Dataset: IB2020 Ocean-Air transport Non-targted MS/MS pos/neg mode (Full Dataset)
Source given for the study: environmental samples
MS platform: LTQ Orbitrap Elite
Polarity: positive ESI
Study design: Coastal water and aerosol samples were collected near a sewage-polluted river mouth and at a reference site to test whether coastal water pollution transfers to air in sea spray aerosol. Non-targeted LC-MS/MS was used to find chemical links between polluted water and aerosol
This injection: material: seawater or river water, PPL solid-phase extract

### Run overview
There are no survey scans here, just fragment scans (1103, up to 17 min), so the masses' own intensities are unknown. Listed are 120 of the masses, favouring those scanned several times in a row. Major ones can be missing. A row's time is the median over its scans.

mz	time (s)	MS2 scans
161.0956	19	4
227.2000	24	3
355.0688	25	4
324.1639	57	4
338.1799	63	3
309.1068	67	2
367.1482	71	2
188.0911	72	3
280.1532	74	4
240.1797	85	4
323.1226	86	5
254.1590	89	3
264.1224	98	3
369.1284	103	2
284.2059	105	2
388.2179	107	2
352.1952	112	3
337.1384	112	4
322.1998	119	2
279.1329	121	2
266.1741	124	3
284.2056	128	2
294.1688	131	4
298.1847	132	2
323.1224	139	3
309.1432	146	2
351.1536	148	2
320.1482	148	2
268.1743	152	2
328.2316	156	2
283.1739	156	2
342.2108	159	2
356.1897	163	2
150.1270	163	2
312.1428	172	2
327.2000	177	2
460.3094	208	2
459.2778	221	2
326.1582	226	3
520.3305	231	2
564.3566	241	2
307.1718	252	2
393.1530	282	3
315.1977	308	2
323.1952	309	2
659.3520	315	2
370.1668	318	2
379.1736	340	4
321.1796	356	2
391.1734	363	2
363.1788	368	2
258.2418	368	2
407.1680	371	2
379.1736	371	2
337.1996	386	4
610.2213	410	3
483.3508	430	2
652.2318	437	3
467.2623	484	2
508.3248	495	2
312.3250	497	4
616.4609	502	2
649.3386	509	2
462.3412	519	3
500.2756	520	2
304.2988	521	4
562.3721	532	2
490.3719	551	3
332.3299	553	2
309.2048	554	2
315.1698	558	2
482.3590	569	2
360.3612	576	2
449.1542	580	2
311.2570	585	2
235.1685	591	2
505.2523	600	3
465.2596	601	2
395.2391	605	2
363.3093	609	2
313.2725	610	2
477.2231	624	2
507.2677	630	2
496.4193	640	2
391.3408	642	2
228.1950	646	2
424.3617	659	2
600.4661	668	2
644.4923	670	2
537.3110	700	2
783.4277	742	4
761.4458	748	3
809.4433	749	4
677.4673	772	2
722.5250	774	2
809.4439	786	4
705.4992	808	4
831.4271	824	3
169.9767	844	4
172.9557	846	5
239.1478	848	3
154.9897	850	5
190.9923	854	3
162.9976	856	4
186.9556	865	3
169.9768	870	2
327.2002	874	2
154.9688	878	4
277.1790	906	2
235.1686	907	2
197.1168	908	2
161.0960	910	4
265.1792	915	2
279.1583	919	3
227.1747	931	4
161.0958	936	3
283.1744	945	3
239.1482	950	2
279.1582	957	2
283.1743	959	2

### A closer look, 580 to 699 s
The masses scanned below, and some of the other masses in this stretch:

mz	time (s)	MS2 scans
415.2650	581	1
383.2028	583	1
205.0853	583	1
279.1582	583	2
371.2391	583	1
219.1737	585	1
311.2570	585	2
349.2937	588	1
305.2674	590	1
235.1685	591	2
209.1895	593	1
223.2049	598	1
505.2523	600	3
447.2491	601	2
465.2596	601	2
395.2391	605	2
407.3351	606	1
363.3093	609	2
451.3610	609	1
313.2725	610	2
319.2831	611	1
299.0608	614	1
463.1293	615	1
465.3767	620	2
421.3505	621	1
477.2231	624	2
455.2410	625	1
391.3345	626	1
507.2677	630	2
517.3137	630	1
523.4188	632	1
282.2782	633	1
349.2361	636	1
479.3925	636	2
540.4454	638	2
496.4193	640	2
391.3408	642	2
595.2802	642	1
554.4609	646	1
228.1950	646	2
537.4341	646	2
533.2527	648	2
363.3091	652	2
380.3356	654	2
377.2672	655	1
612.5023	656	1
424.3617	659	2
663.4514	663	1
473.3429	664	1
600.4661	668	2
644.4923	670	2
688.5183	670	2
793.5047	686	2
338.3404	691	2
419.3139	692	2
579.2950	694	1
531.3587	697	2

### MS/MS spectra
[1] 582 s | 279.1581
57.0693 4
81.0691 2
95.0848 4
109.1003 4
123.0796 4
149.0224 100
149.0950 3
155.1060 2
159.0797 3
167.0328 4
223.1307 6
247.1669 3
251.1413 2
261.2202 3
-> Composition C16H23O4+; not identified further. Estimated probability 1.00. Class: Benzene and substituted derivatives.
Annotated peaks: 57.0693 = C4H9+; 149.0224 = C8H5O3+; 223.1307 = C13H19O3+ (C3H4O lost)

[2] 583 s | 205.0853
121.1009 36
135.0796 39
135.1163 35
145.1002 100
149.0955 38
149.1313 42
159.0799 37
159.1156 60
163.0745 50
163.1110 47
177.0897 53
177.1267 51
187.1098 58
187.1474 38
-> Composition C12H13O3+; not identified further. Estimated probability 0.99.
Annotated peaks: 121.1009 = C9H13+ (C3O3 lost); 135.0796 = C9H11O+ (C3H2O2 lost); 149.0955 = C10H13O+ (C2O2 lost); 159.0799 = C11H11O+ (CH2O2 lost); 163.0745 = C10H11O2+ (C2H2O lost); 177.0897 = C11H13O2+ (CO lost)

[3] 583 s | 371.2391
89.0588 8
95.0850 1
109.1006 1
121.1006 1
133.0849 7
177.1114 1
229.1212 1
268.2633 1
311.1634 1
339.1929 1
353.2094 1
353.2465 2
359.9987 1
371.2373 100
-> Best ion formula, uncertain: C18H36NaO6+. Estimated probability 0.59.
Annotated peaks: 89.0588 = C4H9O2+; 95.0850 = C7H11+; 109.1006 = C8H13+; 121.1006 = C9H13+; 133.0849 = C6H13O3+; 177.1114 = C8H17O4+; 371.2373 = C18H36NaO6+ precursor

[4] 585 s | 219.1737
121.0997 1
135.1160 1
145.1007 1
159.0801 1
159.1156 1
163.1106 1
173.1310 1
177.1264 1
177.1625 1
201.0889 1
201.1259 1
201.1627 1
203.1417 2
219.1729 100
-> Composition C15H23O+; not identified further. Estimated probability 1.00.
Annotated peaks: 121.0997 = C9H13+ (C6H10O lost); 135.1160 = C10H15+ (C5H8O lost); 145.1007 = C11H13+ (C4H10O lost); 159.1156 = C12H15+ (C3H8O lost); 163.1106 = C11H15O+ (C4H8 lost); 173.1310 = C13H17+ (C2H6O lost); 177.1264 = C12H17O+ (C3H6 lost); 177.1625 = C13H21+ (C2H2O lost); 201.1627 = C15H21+ (H2O lost); 203.1417 = C14H19O+ (CH4 lost); 219.1729 = C15H23O+ precursor

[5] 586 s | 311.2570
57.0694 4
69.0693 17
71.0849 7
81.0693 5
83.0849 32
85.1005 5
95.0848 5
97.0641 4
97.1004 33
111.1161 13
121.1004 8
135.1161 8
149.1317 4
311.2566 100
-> Composition C19H35O3+; not identified further. Estimated probability 1.00. Class: Glycerolipids.
Annotated peaks: 57.0694 = C4H9+; 69.0693 = C5H9+; 71.0849 = C5H11+; 81.0693 = C6H9+; 83.0849 = C6H11+; 85.1005 = C6H13+; 95.0848 = C7H11+; 97.0641 = C6H9O+; 97.1004 = C7H13+; 111.1161 = C8H15+; 121.1004 = C9H13+; 135.1161 = C10H15+; 149.1317 = C11H17+; 311.2566 = C19H35O3+ precursor

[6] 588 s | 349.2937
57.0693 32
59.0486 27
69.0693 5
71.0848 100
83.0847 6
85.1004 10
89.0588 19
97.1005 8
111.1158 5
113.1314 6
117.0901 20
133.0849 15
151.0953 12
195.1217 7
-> Ion C19H41O5+, likely [M+H]+ of C19H40O5; structure open. Estimated probability 0.96. Class: Organooxygen compounds.
Annotated peaks: 57.0693 = C4H9+; 59.0486 = C3H7O+; 69.0693 = C5H9+; 71.0848 = C5H11+; 83.0847 = C6H11+; 85.1004 = C6H13+; 97.1005 = C7H13+; 111.1158 = C8H15+; 113.1314 = C8H17+; 117.0901 = C6H13O2+; 151.0953 = C6H15O4+; 195.1217 = C8H19O5+

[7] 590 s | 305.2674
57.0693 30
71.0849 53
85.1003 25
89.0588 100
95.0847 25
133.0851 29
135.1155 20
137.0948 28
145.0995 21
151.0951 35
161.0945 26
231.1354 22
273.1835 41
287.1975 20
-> Ion C17H37O4+, likely [M+H]+ of C17H36O4; structure open. Estimated probability 0.93. Class: Organooxygen compounds.
Annotated peaks: 57.0693 = C4H9+; 71.0849 = C5H11+; 85.1003 = C6H13+; 95.0847 = C7H11+; 135.1155 = C10H15+; 137.0948 = C9H13O+; 151.0951 = C6H15O4+

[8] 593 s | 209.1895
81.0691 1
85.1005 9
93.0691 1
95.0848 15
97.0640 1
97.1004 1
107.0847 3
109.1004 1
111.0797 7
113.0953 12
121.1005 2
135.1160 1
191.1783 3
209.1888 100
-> Composition C14H25O+; not identified further. Estimated probability 1.00.
Annotated peaks: 81.0691 = C6H9+; 85.1005 = C6H13+; 93.0691 = C7H9+; 95.0848 = C7H11+; 97.0640 = C6H9O+; 97.1004 = C7H13+; 107.0847 = C8H11+; 109.1004 = C8H13+; 111.0797 = C7H11O+ (C7H14 lost); 113.0953 = C7H13O+ (C7H12 lost); 121.1005 = C9H13+ (C5H12O lost); 135.1160 = C10H15+ (C4H10O lost); 191.1783 = C14H23+ (H2O lost); 209.1888 = C14H25O+ precursor

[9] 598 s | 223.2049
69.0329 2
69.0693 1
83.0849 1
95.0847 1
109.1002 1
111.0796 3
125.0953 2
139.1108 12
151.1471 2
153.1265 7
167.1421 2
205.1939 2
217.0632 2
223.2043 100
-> Ion C15H27O+, likely [M+H]+ of C15H26O; structure open. Estimated probability 0.99.
Annotated peaks: 69.0329 = C4H5O+; 69.0693 = C5H9+; 83.0849 = C6H11+; 95.0847 = C7H11+; 109.1002 = C8H13+; 111.0796 = C7H11O+; 125.0953 = C8H13O+ (C7H14 lost); 139.1108 = C9H15O+ (C6H12 lost); 151.1471 = C11H19+ (C4H8O lost); 153.1265 = C10H17O+ (C5H10 lost); 167.1421 = C11H19O+ (C4H8 lost); 205.1939 = C15H25+ (H2O lost); 223.2043 = C15H27O+ precursor

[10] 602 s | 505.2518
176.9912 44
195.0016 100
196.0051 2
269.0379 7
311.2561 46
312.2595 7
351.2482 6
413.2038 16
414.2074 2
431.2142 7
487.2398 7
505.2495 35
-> [M+Na]+ of LPG 16:1, C22H43O9P. Estimated probability 0.98.
Annotated peaks: 176.9912 = C3H7NaO5P+; 195.0016 = C3H9NaO6P+; 269.0379 = C6H15NaO8P+; 311.2561 = C19H35O3+; 351.2482 = C19H36NaO4+; 413.2038 = C19H35NaO6P+ (C3H8O3 lost); 431.2142 = C19H37NaO7P+ (C3H6O2 lost); 487.2398 = C22H41NaO8P+ (H2O lost); 505.2495 = C22H43NaO9P+ precursor

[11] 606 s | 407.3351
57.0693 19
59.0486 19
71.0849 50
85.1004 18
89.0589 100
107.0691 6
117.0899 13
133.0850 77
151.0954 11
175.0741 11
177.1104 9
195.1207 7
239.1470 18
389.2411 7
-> Formula C22H46O6, ion [M+H]+. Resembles Laureth-5 (O(CCO)CCOCCOCCOCCOCCCCCCCCCCCC) but not peak for peak; possibly an isomer. The spectrum does not place double bonds or branches. Compound class: Organic oxygen compounds > Organooxygen compounds.
Annotated peaks: 57.0693 = C4H9+; 71.0849 = C5H11+; 85.1004 = C6H13+; 117.0899 = C6H13O2+; 151.0954 = C6H15O4+; 195.1207 = C8H19O5+; 239.1470 = C10H23O6+

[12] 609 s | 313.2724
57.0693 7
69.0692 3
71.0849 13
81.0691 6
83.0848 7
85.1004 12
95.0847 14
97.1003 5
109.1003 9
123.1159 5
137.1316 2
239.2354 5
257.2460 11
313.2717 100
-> Composition C19H37O3+; not identified further. Estimated probability 1.00. Class: Glycerolipids.
Annotated peaks: 57.0693 = C4H9+; 69.0692 = C5H9+; 71.0849 = C5H11+; 81.0691 = C6H9+; 83.0848 = C6H11+; 85.1004 = C6H13+; 95.0847 = C7H11+; 97.1003 = C7H13+; 109.1003 = C8H13+; 123.1159 = C9H15+; 137.1316 = C10H17+; 239.2354 = C16H31O+ (C3H6O2 lost); 257.2460 = C16H33O2+ (C3H4O lost); 313.2717 = C19H37O3+ precursor

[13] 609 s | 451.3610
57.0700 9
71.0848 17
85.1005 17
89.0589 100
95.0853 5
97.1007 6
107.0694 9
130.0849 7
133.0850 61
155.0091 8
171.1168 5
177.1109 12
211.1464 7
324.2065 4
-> Ion C24H51O7+, likely [M+H]+ of C24H50O7; structure open. Estimated probability 0.94. Class: Organooxygen compounds.
Annotated peaks: 57.0700 = C4H9+; 71.0848 = C5H11+; 85.1005 = C6H13+; 95.0853 = C7H11+; 97.1007 = C7H13+; 107.0694 = C4H11O3+; 211.1464 = C16H19+

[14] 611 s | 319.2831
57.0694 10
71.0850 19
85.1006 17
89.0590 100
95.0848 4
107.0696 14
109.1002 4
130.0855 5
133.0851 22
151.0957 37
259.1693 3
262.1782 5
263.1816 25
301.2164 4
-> C18H38O4, [M+H]+: Triethylene Glycol Monododecyl Ether or an isomer (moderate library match). CCCCCCCCCCCCOCCOCCOCCO Chain isomers are possible.
Annotated peaks: 57.0694 = C4H9+; 71.0850 = C5H11+; 85.1006 = C6H13+; 107.0696 = C4H11O3+; 151.0957 = C6H15O4+

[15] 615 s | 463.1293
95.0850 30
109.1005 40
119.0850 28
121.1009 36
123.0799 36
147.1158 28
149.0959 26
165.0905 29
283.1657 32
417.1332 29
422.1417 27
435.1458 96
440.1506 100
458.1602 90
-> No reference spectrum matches. No formula scored well. By mass alone: 147.1158 C11H15+, 123.0799 C8H11O+, 119.0850 C9H11+, 109.1005 C8H13+, 95.0850 C7H11+.

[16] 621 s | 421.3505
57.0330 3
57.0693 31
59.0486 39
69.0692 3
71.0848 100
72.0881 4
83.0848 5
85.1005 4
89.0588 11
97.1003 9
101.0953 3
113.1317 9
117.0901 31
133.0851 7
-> Ion C23H49O6+, likely [M+H]+ of C23H48O6; structure open. Estimated probability 0.98. Class: Organooxygen compounds.
Chance of each structure for C23H48O6 [M+H]+: 0.08 CCCCCCCCOCC(C)OCC(C)OCC(C)OCC(C)OCC(C)O (in silico); 0.06 CCCCCCCCOC(C)COC(C)COC(C)COC(C)COC(C)CO; 0.06 CCCCC(CC)COCC(C)OCC(C)OCC(C)OCC(C)OCC(C)O (in silico); 0.03 CCCCC(CC)COC(C)COC(C)COC(C)COC(C)COC(C)CO; 0.77 other
Annotated peaks: 57.0693 = C4H9+; 59.0486 = C3H7O+; 71.0848 = C5H11+; 83.0848 = C6H11+; 97.1003 = C7H13+; 113.1317 = C8H17+; 117.0901 = C6H13O2+

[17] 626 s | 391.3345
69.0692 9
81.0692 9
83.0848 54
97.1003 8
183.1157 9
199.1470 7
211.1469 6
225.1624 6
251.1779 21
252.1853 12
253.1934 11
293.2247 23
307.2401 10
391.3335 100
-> Composition C29H43+; not identified further. Estimated probability 0.99. Class: Steroids and steroid derivatives.
Chance of each structure for C29H46O2 [M+H-2H2O]+: 0.10 CCC(C=CC(C)C1CC=C2C3=C(CCC21C)C1(C)CCC(O)CC1(O)CC3)C(C)C; 0.90 other
Annotated peaks: 69.0692 = C5H9+; 81.0692 = C6H9+; 83.0848 = C6H11+; 97.1003 = C7H13+; 183.1157 = C14H15+; 199.1470 = C15H19+; 211.1469 = C16H19+; 225.1624 = C17H21+; 251.1779 = C19H23+; 252.1853 = C19H24+•; 253.1934 = C19H25+; 293.2247 = C22H29+ (C7H14 lost); 307.2401 = C23H31+ (C6H12 lost); 391.3335 = C29H43+ precursor

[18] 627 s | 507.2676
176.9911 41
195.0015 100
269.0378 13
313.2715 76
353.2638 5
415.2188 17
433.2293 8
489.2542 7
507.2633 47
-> [M+Na]+ of LPG 16:0, C22H45O9P. Estimated probability 0.93.
Annotated peaks: 176.9911 = C3H7NaO5P+; 195.0015 = C3H9NaO6P+; 269.0378 = C6H15NaO8P+; 313.2715 = C19H37O3+; 353.2638 = C19H38NaO4+; 415.2188 = C19H37NaO6P+ (C3H8O3 lost); 433.2293 = C19H39NaO7P+ (C3H6O2 lost); 489.2542 = C22H43NaO8P+ (H2O lost); 507.2633 = C22H45NaO9P+ precursor

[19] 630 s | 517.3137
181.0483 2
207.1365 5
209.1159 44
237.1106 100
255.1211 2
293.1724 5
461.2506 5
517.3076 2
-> Ion C30H45O7+, likely [M+H]+ of C30H44O7; structure open. Estimated probability 0.72.
Annotated peaks: 207.1365 = C13H19O2+; 209.1159 = C12H17O3+; 237.1106 = C13H17O4+; 293.1724 = C17H25O4+; 461.2506 = C26H37O7+ (C4H8 lost); 517.3076 = C30H45O7+ precursor

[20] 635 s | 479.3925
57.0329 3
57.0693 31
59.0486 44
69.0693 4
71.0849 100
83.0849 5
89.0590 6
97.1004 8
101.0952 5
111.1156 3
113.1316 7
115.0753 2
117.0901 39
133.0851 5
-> Composition C26H55O7+; not identified further. Estimated probability 0.98. Class: Organooxygen compounds.
Annotated peaks: 57.0693 = C4H9+; 59.0486 = C3H7O+; 71.0849 = C5H11+; 83.0849 = C6H11+; 97.1004 = C7H13+; 101.0952 = C6H13O+; 113.1316 = C8H17+; 117.0901 = C6H13O2+

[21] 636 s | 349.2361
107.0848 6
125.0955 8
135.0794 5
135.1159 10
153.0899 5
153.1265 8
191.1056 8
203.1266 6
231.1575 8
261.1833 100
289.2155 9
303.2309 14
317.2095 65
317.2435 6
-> Composition C21H33O4+; not identified further. Estimated probability 1.00.
Annotated peaks: 107.0848 = C8H11+; 125.0955 = C8H13O+; 135.0794 = C9H11O+; 135.1159 = C10H15+; 153.0899 = C9H13O2+; 153.1265 = C10H17O+; 191.1056 = C12H15O2+; 203.1266 = C10H19O4+; 231.1575 = C12H23O4+; 261.1833 = C17H25O2+ (C4H8O2 lost); 317.2095 = C20H29O3+ (CH4O lost)

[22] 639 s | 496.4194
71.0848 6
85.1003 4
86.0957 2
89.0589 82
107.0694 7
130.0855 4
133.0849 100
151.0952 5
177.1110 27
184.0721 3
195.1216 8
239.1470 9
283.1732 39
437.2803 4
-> Ion C26H58NO7+, likely [M+NH4]+ of C26H54O7; structure open. Estimated probability 0.91. Class: Organooxygen compounds.
Annotated peaks: 71.0848 = C5H11+; 85.1003 = C6H13+; 107.0694 = C4H11O3+; 151.0952 = C6H15O4+; 195.1216 = C8H19O5+; 239.1470 = C10H23O6+; 283.1732 = C12H27O7+

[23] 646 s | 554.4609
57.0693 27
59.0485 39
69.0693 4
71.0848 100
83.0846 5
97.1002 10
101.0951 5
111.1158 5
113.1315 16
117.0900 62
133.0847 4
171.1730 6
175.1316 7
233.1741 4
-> Ion C29H64NO8+, likely [M+NH4]+ of C29H60O8; structure open. Estimated probability 0.99. Class: Organooxygen compounds.
Chance of each structure for C29H60O8 [M+NH4]+: 0.14 CCCCCCCCOCC(C)OCC(C)OCC(C)OCC(C)OCC(C)OCC(C)OCC(C)O (in silico); 0.06 CCCCC(CC)COCC(C)OCC(C)OCC(C)OCC(C)OCC(C)OCC(C)OCC(C)O (in silico); 0.80 other
Annotated peaks: 57.0693 = C4H9+; 59.0485 = C3H7O+; 71.0848 = C5H11+; 83.0846 = C6H11+; 97.1002 = C7H13+; 101.0951 = C6H13O+; 111.1158 = C8H15+; 113.1315 = C8H17+; 117.0900 = C6H13O2+; 171.1730 = C11H23O+; 175.1316 = C9H19O3+

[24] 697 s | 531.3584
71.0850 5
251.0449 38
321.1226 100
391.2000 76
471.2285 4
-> Ion C32H52O4P+, likely [M+H]+ of C32H51O4P; structure open. Estimated probability 0.73. Class: Organic phosphoric acids and derivatives.
Annotated peaks: 71.0850 = C5H11+; 251.0449 = C12H12O4P+; 321.1226 = C17H22O4P+; 391.2000 = C22H32O4P+

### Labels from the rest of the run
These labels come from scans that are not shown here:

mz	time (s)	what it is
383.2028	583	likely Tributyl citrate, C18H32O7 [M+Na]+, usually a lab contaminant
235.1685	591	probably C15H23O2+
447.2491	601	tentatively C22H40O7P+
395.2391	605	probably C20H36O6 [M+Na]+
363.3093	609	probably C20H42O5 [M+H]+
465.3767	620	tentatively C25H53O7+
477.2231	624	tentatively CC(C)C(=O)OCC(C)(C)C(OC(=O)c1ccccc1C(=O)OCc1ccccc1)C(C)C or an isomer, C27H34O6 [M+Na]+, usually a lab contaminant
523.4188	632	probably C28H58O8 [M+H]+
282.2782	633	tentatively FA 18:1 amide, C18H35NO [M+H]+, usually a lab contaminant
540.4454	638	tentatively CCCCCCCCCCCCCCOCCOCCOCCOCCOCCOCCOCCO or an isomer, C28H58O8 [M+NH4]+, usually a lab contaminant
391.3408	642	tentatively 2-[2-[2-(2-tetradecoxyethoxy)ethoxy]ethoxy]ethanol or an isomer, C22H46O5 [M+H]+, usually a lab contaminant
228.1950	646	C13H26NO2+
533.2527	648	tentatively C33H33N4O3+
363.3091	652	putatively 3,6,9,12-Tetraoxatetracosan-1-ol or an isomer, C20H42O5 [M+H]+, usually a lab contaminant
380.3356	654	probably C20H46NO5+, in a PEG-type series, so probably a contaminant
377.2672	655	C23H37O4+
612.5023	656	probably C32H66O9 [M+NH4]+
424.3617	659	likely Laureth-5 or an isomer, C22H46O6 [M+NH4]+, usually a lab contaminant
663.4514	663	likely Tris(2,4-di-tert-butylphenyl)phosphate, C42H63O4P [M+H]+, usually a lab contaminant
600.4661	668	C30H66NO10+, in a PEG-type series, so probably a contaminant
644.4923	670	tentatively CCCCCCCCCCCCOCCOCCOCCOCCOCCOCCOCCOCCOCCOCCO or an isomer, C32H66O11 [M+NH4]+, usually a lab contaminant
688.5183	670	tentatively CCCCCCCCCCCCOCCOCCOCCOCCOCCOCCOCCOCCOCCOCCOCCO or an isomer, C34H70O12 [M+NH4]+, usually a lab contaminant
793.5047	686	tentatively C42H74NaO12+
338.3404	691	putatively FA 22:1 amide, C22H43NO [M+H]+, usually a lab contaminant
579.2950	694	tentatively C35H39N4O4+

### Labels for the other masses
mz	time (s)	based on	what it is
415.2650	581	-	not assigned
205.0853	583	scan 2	C12H13O3+
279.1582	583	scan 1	C16H23O4+
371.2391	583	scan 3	tentatively C18H36NaO6+
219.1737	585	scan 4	C15H23O+
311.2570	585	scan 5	C19H35O3+
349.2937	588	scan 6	probably C19H40O5 [M+H]+
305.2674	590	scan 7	probably C17H36O4 [M+H]+
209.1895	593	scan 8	C14H25O+
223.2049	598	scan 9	probably C15H26O [M+H]+
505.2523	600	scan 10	LPG 16:1, C22H43O9P [M+Na]+
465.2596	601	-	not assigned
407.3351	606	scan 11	tentatively Laureth-5 or an isomer, C22H46O6 [M+H]+, usually a lab contaminant
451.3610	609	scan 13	probably C24H50O7 [M+H]+
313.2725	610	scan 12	C19H37O3+
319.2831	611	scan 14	tentatively Triethylene Glycol Monododecyl Ether or an isomer, C18H38O4 [M+H]+, usually a lab contaminant
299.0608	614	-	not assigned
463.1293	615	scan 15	not assigned
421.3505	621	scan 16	probably C23H48O6 [M+H]+
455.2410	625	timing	probably [M+H]+ of the molecule that gives 477.2231 (C27H34O6), usually a lab contaminant
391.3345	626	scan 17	C29H43+
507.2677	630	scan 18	LPG 16:0, C22H45O9P [M+Na]+
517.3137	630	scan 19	probably C30H44O7 [M+H]+
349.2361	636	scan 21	C21H33O4+
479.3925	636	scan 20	C26H55O7+
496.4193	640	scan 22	probably C26H54O7 [M+NH4]+
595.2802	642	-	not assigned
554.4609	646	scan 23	probably C29H60O8 [M+NH4]+
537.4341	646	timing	probably [M+H]+ of the molecule that gives 554.4609 (C29H60O8)
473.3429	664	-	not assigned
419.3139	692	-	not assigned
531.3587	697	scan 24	probably C32H51O4P [M+H]+

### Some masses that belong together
- At 624 s, 2 masses probably come from one molecule, tentatively CC(C)C(=O)OCC(C)(C)C(OC(=O)c1ccccc1C(=O)OCc1ccccc1)C(C)C or an isomer (C27H34O6), usually a lab contaminant: 477.2231 [M+Na]+ and 455.2410 [M+H]+.
- At 646 s, 2 masses probably come from one molecule, C29H60O8: 554.4609 [M+NH4]+ and 537.4341 [M+H]+.